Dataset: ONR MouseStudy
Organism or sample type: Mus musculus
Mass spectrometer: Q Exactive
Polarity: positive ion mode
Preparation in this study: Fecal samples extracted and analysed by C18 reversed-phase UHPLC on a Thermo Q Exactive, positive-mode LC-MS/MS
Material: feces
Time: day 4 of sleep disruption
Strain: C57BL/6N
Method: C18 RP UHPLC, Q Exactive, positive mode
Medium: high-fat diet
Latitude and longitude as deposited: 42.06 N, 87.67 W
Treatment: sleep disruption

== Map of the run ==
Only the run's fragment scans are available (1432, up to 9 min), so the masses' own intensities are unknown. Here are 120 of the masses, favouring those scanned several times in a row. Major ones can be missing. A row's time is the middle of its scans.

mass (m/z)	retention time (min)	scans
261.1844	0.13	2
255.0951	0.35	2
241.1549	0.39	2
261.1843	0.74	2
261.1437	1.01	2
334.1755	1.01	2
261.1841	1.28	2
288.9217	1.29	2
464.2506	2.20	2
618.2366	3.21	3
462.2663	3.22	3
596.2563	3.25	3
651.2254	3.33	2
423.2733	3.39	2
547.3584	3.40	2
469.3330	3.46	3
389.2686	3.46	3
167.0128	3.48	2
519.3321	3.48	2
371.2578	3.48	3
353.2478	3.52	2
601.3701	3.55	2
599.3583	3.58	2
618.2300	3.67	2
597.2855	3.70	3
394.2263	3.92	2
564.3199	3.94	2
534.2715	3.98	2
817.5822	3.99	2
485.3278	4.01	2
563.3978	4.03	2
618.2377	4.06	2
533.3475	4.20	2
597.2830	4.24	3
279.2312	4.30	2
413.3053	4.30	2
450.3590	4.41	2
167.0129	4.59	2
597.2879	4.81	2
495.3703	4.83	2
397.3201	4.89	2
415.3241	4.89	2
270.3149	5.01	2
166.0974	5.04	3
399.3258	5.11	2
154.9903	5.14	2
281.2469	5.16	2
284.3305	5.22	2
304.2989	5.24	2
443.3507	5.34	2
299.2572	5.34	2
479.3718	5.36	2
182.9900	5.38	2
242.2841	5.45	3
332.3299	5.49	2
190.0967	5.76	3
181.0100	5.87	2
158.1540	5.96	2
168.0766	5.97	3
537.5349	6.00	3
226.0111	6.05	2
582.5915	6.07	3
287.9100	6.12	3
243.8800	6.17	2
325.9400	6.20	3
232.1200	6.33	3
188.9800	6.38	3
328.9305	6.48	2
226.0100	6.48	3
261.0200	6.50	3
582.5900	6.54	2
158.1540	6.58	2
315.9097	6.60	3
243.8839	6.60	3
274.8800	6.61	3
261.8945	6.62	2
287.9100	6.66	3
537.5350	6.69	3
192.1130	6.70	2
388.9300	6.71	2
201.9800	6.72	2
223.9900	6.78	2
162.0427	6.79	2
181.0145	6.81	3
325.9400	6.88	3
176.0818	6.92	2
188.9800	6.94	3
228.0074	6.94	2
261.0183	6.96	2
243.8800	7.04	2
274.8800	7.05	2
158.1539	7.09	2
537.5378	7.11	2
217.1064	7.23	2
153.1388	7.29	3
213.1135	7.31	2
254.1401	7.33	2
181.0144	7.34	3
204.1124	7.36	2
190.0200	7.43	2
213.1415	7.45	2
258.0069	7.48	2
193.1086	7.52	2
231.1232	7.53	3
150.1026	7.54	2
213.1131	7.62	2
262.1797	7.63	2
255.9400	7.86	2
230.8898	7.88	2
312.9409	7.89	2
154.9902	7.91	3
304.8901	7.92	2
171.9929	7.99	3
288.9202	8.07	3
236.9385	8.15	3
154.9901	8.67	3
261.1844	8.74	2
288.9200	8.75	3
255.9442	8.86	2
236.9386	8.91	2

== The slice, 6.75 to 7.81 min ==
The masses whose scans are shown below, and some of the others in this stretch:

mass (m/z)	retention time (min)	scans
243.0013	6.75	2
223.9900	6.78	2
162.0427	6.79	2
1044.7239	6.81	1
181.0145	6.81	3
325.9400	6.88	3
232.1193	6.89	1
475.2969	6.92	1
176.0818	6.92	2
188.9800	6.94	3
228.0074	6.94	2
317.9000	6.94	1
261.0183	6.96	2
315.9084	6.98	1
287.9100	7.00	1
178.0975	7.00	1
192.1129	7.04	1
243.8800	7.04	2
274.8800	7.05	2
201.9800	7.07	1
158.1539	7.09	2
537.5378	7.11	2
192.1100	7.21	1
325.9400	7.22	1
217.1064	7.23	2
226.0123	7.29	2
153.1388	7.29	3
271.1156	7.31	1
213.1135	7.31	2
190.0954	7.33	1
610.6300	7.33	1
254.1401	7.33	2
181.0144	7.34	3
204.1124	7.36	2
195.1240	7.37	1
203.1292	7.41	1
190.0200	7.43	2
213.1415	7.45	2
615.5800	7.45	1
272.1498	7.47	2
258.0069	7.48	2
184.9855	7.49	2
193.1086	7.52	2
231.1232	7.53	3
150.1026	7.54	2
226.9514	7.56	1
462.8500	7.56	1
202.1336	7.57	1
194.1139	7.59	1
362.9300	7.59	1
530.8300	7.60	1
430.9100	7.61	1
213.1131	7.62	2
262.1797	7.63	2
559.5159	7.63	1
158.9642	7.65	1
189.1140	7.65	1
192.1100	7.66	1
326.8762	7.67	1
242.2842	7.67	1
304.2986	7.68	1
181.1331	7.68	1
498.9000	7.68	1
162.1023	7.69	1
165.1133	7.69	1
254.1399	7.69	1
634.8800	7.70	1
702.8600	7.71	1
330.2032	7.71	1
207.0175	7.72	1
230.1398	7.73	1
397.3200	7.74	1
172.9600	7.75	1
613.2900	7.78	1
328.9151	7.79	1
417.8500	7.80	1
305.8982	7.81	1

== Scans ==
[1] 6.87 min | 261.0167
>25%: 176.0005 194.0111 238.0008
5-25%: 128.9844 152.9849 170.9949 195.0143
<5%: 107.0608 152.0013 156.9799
Candidate ion formulas, none certain: C8H9N2O6S+, score 0.22.

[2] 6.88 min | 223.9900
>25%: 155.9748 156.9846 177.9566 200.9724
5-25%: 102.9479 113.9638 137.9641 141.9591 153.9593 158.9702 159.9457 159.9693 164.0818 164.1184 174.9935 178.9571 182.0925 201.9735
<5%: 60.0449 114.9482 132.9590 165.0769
Reads as inorganic or metal-containing ion. Estimated probability 0.80.

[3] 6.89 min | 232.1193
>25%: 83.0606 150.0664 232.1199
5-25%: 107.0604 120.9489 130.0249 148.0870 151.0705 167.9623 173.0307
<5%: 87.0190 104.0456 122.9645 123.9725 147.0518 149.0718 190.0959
Likely formula C11H13N5O ([M+H]+, ion C11H14N5O+). Estimated probability 0.84.
Annotated peaks:
- 83.0606 C4H7N2+
- 107.0604 C6H7N2+
- 148.0870 C8H10N3+ (C3H4N2O lost)
- 150.0664 C7H8N3O+ (C4H6N2 lost)
- 232.1199 precursor

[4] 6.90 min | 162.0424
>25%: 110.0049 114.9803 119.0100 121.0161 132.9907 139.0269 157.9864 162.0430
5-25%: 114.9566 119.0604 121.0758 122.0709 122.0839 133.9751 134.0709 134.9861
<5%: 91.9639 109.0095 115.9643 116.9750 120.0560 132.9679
Unknown.

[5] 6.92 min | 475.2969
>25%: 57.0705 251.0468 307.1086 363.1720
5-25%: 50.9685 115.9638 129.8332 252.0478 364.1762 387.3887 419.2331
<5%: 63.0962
Likely formula C28H43O4P ([M+H]+, ion C28H44O4P+). Estimated probability 0.88. Class: Organic phosphoric acids and derivatives.
Annotated peaks:
- 57.0705 C4H9+
- 251.0468 C12H12O4P+
- 307.1086 C16H20O4P+
- 363.1720 C20H28O4P+
- 419.2331 C24H36O4P+ (C4H8 lost)

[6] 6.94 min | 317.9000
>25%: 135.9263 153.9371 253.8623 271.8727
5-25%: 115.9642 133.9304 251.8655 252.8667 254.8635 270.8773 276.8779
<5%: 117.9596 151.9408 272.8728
Reads as inorganic or metal-containing ion. Estimated probability 0.80.

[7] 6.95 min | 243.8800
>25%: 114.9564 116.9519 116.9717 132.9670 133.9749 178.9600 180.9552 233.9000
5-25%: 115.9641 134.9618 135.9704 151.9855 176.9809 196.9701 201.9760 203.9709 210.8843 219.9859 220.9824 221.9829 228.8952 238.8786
Reads as inorganic or metal-containing ion. Estimated probability 0.80.

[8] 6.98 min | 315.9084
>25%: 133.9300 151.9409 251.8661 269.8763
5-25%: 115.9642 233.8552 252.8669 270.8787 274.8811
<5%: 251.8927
Reads as inorganic or metal-containing ion. Estimated probability 0.80.

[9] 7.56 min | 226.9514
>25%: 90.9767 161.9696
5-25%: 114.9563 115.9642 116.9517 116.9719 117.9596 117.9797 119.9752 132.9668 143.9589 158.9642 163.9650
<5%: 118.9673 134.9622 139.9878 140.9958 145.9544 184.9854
Reads as salt cluster ion. Estimated probability 0.80.

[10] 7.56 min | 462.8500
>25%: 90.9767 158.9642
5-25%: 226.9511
Reads as salt cluster ion (C4H8O10Cl2Na6K+). Estimated probability 0.87.

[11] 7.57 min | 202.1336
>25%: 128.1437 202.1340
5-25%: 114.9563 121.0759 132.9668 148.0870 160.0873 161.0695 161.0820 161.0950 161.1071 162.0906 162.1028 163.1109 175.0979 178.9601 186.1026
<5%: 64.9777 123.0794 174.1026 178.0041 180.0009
Best ion formula, uncertain: C12H16N3+.

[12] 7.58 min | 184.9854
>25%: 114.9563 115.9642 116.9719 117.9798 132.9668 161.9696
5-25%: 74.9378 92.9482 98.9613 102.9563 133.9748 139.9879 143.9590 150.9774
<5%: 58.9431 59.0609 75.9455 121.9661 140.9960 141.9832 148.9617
Reads as inorganic or metal-containing ion. Estimated probability 0.80.

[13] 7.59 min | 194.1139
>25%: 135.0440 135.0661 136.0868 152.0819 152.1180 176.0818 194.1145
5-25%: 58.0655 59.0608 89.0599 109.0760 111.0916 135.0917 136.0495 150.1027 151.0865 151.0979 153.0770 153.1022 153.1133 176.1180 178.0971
Low-mass fragments fit 89.0599 C4H9O2+, 59.0608 C2H7N2+, 58.0655 C3H8N+. Commonly read as 89.0599 (polyethylene glycol unit), though other structures fit.

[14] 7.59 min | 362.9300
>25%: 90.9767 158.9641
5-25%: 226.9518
Reads as salt cluster ion. Estimated probability 0.97.

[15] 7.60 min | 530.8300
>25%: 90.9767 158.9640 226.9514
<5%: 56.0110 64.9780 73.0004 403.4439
Reads as inorganic or metal-containing ion. Estimated probability 0.80.

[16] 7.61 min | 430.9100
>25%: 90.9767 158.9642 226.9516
Reads as salt cluster ion. Estimated probability 0.80.

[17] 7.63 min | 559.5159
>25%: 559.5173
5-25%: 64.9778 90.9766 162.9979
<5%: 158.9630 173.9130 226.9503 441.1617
Reads as inorganic or metal-containing ion. Estimated probability 0.80.

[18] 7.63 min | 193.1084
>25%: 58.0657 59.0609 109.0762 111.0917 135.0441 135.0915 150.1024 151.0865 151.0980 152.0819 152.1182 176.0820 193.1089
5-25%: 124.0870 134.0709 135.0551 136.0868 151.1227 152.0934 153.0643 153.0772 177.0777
Best ion formula, uncertain: C9H13N4O+. This ion alone may not settle the call. Estimated probability 0.78.
Annotated peaks:
- 58.0657 C3H8N+
- 59.0609 C2H7N2+
- 109.0762 C6H9N2+ (C3H4N2O lost)
- 111.0917 C6H11N2+ (C3H2N2O lost)
- 124.0870 C6H10N3+ (C3H3NO lost)
- 134.0709 C7H8N3+ (C2H5NO lost)
- 135.0551 C7H7N2O+ (C2H6N2 lost)
- 135.0915 C8H11N2+ (CH2N2O lost)
- 136.0868 C7H10N3+ (C2H3NO lost)
- 150.1024 C8H12N3+ (HNCO lost)
- 151.0865 C8H11N2O+ (CH2N2 lost)
- 151.0980 C7H11N4+ (C2H2O lost)
- 152.0819 C7H10N3O+ (C2H3N lost)
- 152.0934 C8H12N2O+•
- 153.0772 C6H9N4O+ (C3H4 lost)
- 176.0820 C9H10N3O+ (NH3 lost)
- 177.0777 C8H9N4O+ (CH4 lost)
- 193.1089 precursor

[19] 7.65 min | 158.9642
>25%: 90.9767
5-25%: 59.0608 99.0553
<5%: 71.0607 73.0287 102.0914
Reads as salt cluster ion. Estimated probability 0.80.

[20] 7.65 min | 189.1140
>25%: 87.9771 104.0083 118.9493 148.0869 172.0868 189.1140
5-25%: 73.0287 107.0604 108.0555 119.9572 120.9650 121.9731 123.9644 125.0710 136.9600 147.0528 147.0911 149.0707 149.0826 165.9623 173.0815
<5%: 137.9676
Best ion formula, uncertain: C10H13N4+.

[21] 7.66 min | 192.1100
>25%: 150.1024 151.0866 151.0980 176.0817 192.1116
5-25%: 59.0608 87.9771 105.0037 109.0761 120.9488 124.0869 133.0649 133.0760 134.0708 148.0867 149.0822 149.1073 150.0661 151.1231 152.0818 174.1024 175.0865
Low-mass fragments fit 134.0708 C7H8N3+, 109.0761 C6H9N2+, 59.0608 C2H7N2+.

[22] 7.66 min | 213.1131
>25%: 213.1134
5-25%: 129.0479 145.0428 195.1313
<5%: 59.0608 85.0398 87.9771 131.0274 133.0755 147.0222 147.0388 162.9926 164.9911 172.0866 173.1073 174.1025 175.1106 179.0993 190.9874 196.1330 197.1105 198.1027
The ion is C12H13N4+. This ion alone may not settle the call.

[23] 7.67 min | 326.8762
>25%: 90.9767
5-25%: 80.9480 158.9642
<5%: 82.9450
Reads as inorganic or metal-containing ion. Estimated probability 0.80.

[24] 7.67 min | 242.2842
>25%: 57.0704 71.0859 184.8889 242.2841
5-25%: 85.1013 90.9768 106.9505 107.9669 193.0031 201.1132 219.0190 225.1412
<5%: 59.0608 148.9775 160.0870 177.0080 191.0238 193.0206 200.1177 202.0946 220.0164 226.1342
The ion is C16H36N+.

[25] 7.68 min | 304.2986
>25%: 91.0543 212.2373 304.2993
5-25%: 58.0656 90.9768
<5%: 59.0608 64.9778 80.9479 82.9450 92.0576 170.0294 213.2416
Likely Benzododecinium, CCCCCCCCCCCC[N+](C)(C)Cc1ccccc1 or a close isomer (C21H38N, [M]+). Estimated probability 0.80. Class: Benzene and substituted derivatives. This scan alone may not settle the call.
Annotated peaks:
- 58.0656 C3H8N+
- 91.0543 C7H7+
- 212.2373 C14H30N+ (C7H8 lost)
- 304.2993 precursor

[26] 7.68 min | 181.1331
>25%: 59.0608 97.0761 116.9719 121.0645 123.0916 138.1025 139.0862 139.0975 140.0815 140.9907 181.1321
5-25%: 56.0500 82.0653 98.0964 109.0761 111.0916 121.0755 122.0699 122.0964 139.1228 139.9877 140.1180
Mass differences fit C2H2O to 139.1228, C3H6 to 139.0862. Low-mass fragments fit 139.1228 C8H15N2+, 139.0975 C6H11N4+, 123.0916 C7H11N2+, 122.0964 C8H12N+, 121.0755 C7H9N2+, 111.0916 C6H11N2+, 109.0761 C6H9N2+, 98.0964 C6H12N+, 97.0761 C5H9N2+, 82.0653 C5H8N+, 59.0608 C2H7N2+, 56.0500 C3H6N+.

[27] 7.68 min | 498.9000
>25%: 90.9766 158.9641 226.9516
Reads as salt cluster ion. Estimated probability 0.96.

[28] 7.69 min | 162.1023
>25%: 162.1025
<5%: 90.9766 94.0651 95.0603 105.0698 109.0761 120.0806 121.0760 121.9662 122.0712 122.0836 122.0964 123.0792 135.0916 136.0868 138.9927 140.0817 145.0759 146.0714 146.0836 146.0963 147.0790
The ion is C9H12N3+. Estimated probability 1.00.
Annotated peaks:
- 94.0651 C6H8N+ (C3H4N2 lost)
- 95.0603 C5H7N2+ (C4H5N lost)
- 105.0698 C8H9+ (CH3N3 lost)
- 109.0761 C6H9N2+ (C3H3N lost)
- 120.0806 C8H10N+ (CH2N2 lost)
- 121.0760 C7H9N2+ (C2H3N lost)
- 122.0712 C6H8N3+ (C3H4 lost)
- 122.0836 C7H10N2+•
- 122.0964 C8H12N+ (CN2 lost)
- 123.0792 C6H9N3+•
- 135.0916 C8H11N2+ (HCN lost)
- 136.0868 C7H10N3+ (C2H2 lost)
- 145.0759 C9H9N2+ (NH3 lost)
- 146.0714 C8H8N3+ (CH4 lost)
- 146.0836 C9H10N2+•
- 147.0790 C8H9N3+•
- 162.1025 precursor

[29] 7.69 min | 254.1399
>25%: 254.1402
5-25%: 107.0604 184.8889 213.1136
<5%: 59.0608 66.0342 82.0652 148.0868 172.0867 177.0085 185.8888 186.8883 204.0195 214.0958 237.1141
Best ion formula, uncertain: C14H16N5+. Estimated probability 0.68.
Chance of each structure for C14H15N5 [M+H]+:
- Cc1ccc2nc(Nc3nc(C)cc(C)n3)[nH]c2c1, p=0.27
- Cc1cc(C)nc(Nc2nc(C)cc(C)c2C#N)n1 (in silico), p=0.05
- none of these, p=0.68
Annotated peaks:
- 59.0608 C2H7N2+
- 66.0342 C4H4N+
- 82.0652 C5H8N+
- 107.0604 C6H7N2+
- 148.0868 C8H10N3+
- 172.0867 C10H10N3+ (C4H6N2 lost)
- 213.1136 C12H13N4+ (C2H3N lost)
- 237.1141 C14H13N4+ (NH3 lost)
- 254.1402 precursor

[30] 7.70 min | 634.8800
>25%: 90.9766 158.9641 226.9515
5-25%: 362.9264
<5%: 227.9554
Reads as salt cluster ion. Estimated probability 0.80.

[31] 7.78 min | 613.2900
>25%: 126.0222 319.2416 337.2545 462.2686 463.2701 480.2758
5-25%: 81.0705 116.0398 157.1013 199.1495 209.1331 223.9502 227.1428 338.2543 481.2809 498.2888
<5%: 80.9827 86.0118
Low-mass fragments fit 157.1013 C12H13+, 81.0705 C6H9+.

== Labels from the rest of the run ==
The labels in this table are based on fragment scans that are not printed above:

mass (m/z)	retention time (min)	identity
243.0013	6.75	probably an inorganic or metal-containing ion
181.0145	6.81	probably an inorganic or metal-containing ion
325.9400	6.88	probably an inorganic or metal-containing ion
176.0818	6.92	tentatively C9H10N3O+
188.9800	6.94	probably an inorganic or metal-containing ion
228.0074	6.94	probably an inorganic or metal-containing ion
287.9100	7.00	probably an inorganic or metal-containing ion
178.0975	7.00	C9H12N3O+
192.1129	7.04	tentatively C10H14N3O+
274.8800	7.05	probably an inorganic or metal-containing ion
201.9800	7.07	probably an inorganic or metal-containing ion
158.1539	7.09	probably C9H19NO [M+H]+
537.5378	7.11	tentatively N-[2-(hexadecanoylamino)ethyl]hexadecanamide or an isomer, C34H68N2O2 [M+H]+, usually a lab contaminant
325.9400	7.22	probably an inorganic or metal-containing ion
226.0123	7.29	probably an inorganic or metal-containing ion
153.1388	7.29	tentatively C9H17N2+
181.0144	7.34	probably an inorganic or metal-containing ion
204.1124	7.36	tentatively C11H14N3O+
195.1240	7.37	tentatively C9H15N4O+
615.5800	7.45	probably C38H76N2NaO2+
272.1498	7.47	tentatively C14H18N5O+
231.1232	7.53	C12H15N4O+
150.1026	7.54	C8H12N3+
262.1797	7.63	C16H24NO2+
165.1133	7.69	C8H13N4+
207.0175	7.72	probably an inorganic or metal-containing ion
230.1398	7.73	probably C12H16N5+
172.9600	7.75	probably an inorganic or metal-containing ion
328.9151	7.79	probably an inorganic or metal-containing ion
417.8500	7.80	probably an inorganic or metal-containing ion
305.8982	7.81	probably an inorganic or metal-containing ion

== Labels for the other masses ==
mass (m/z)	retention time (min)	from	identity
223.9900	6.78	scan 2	probably an inorganic or metal-containing ion
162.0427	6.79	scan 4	unknown
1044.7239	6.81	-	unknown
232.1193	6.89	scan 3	probably C11H13N5O [M+H]+
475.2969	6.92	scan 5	probably C28H43O4P [M+H]+
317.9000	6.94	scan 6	probably an inorganic or metal-containing ion
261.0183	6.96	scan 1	unknown
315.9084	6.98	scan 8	probably an inorganic or metal-containing ion
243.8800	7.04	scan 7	probably an inorganic or metal-containing ion
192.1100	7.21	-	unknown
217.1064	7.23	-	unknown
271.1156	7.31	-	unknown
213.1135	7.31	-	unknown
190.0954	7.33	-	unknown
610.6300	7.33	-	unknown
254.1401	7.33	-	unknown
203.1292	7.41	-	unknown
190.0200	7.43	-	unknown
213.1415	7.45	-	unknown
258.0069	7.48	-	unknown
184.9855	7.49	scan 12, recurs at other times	probably an inorganic or metal-containing ion (perhaps background, or a peak's tail)
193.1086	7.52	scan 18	tentatively C9H13N4O+
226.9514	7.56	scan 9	probably a salt cluster ion
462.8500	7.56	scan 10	probably a salt cluster ion
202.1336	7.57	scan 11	tentatively C12H16N3+
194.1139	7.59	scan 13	unknown
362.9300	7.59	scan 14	probably a salt cluster ion
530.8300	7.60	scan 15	probably an inorganic or metal-containing ion
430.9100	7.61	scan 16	probably a salt cluster ion
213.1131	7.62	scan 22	probably C12H13N4+
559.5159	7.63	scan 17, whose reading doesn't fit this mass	unknown
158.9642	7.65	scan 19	probably a salt cluster ion
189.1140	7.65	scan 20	tentatively C10H13N4+
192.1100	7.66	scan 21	unknown
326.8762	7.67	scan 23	probably an inorganic or metal-containing ion
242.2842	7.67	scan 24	probably C16H36N+
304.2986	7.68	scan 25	likely Benzododecinium or an isomer, C21H38N [M]+, usually a lab contaminant
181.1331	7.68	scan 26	unknown
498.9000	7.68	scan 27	probably a salt cluster ion
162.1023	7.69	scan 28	C9H12N3+
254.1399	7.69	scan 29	tentatively C14H16N5+
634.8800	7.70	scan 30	probably a salt cluster ion
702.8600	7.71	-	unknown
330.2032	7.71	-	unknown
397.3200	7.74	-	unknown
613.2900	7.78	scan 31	unknown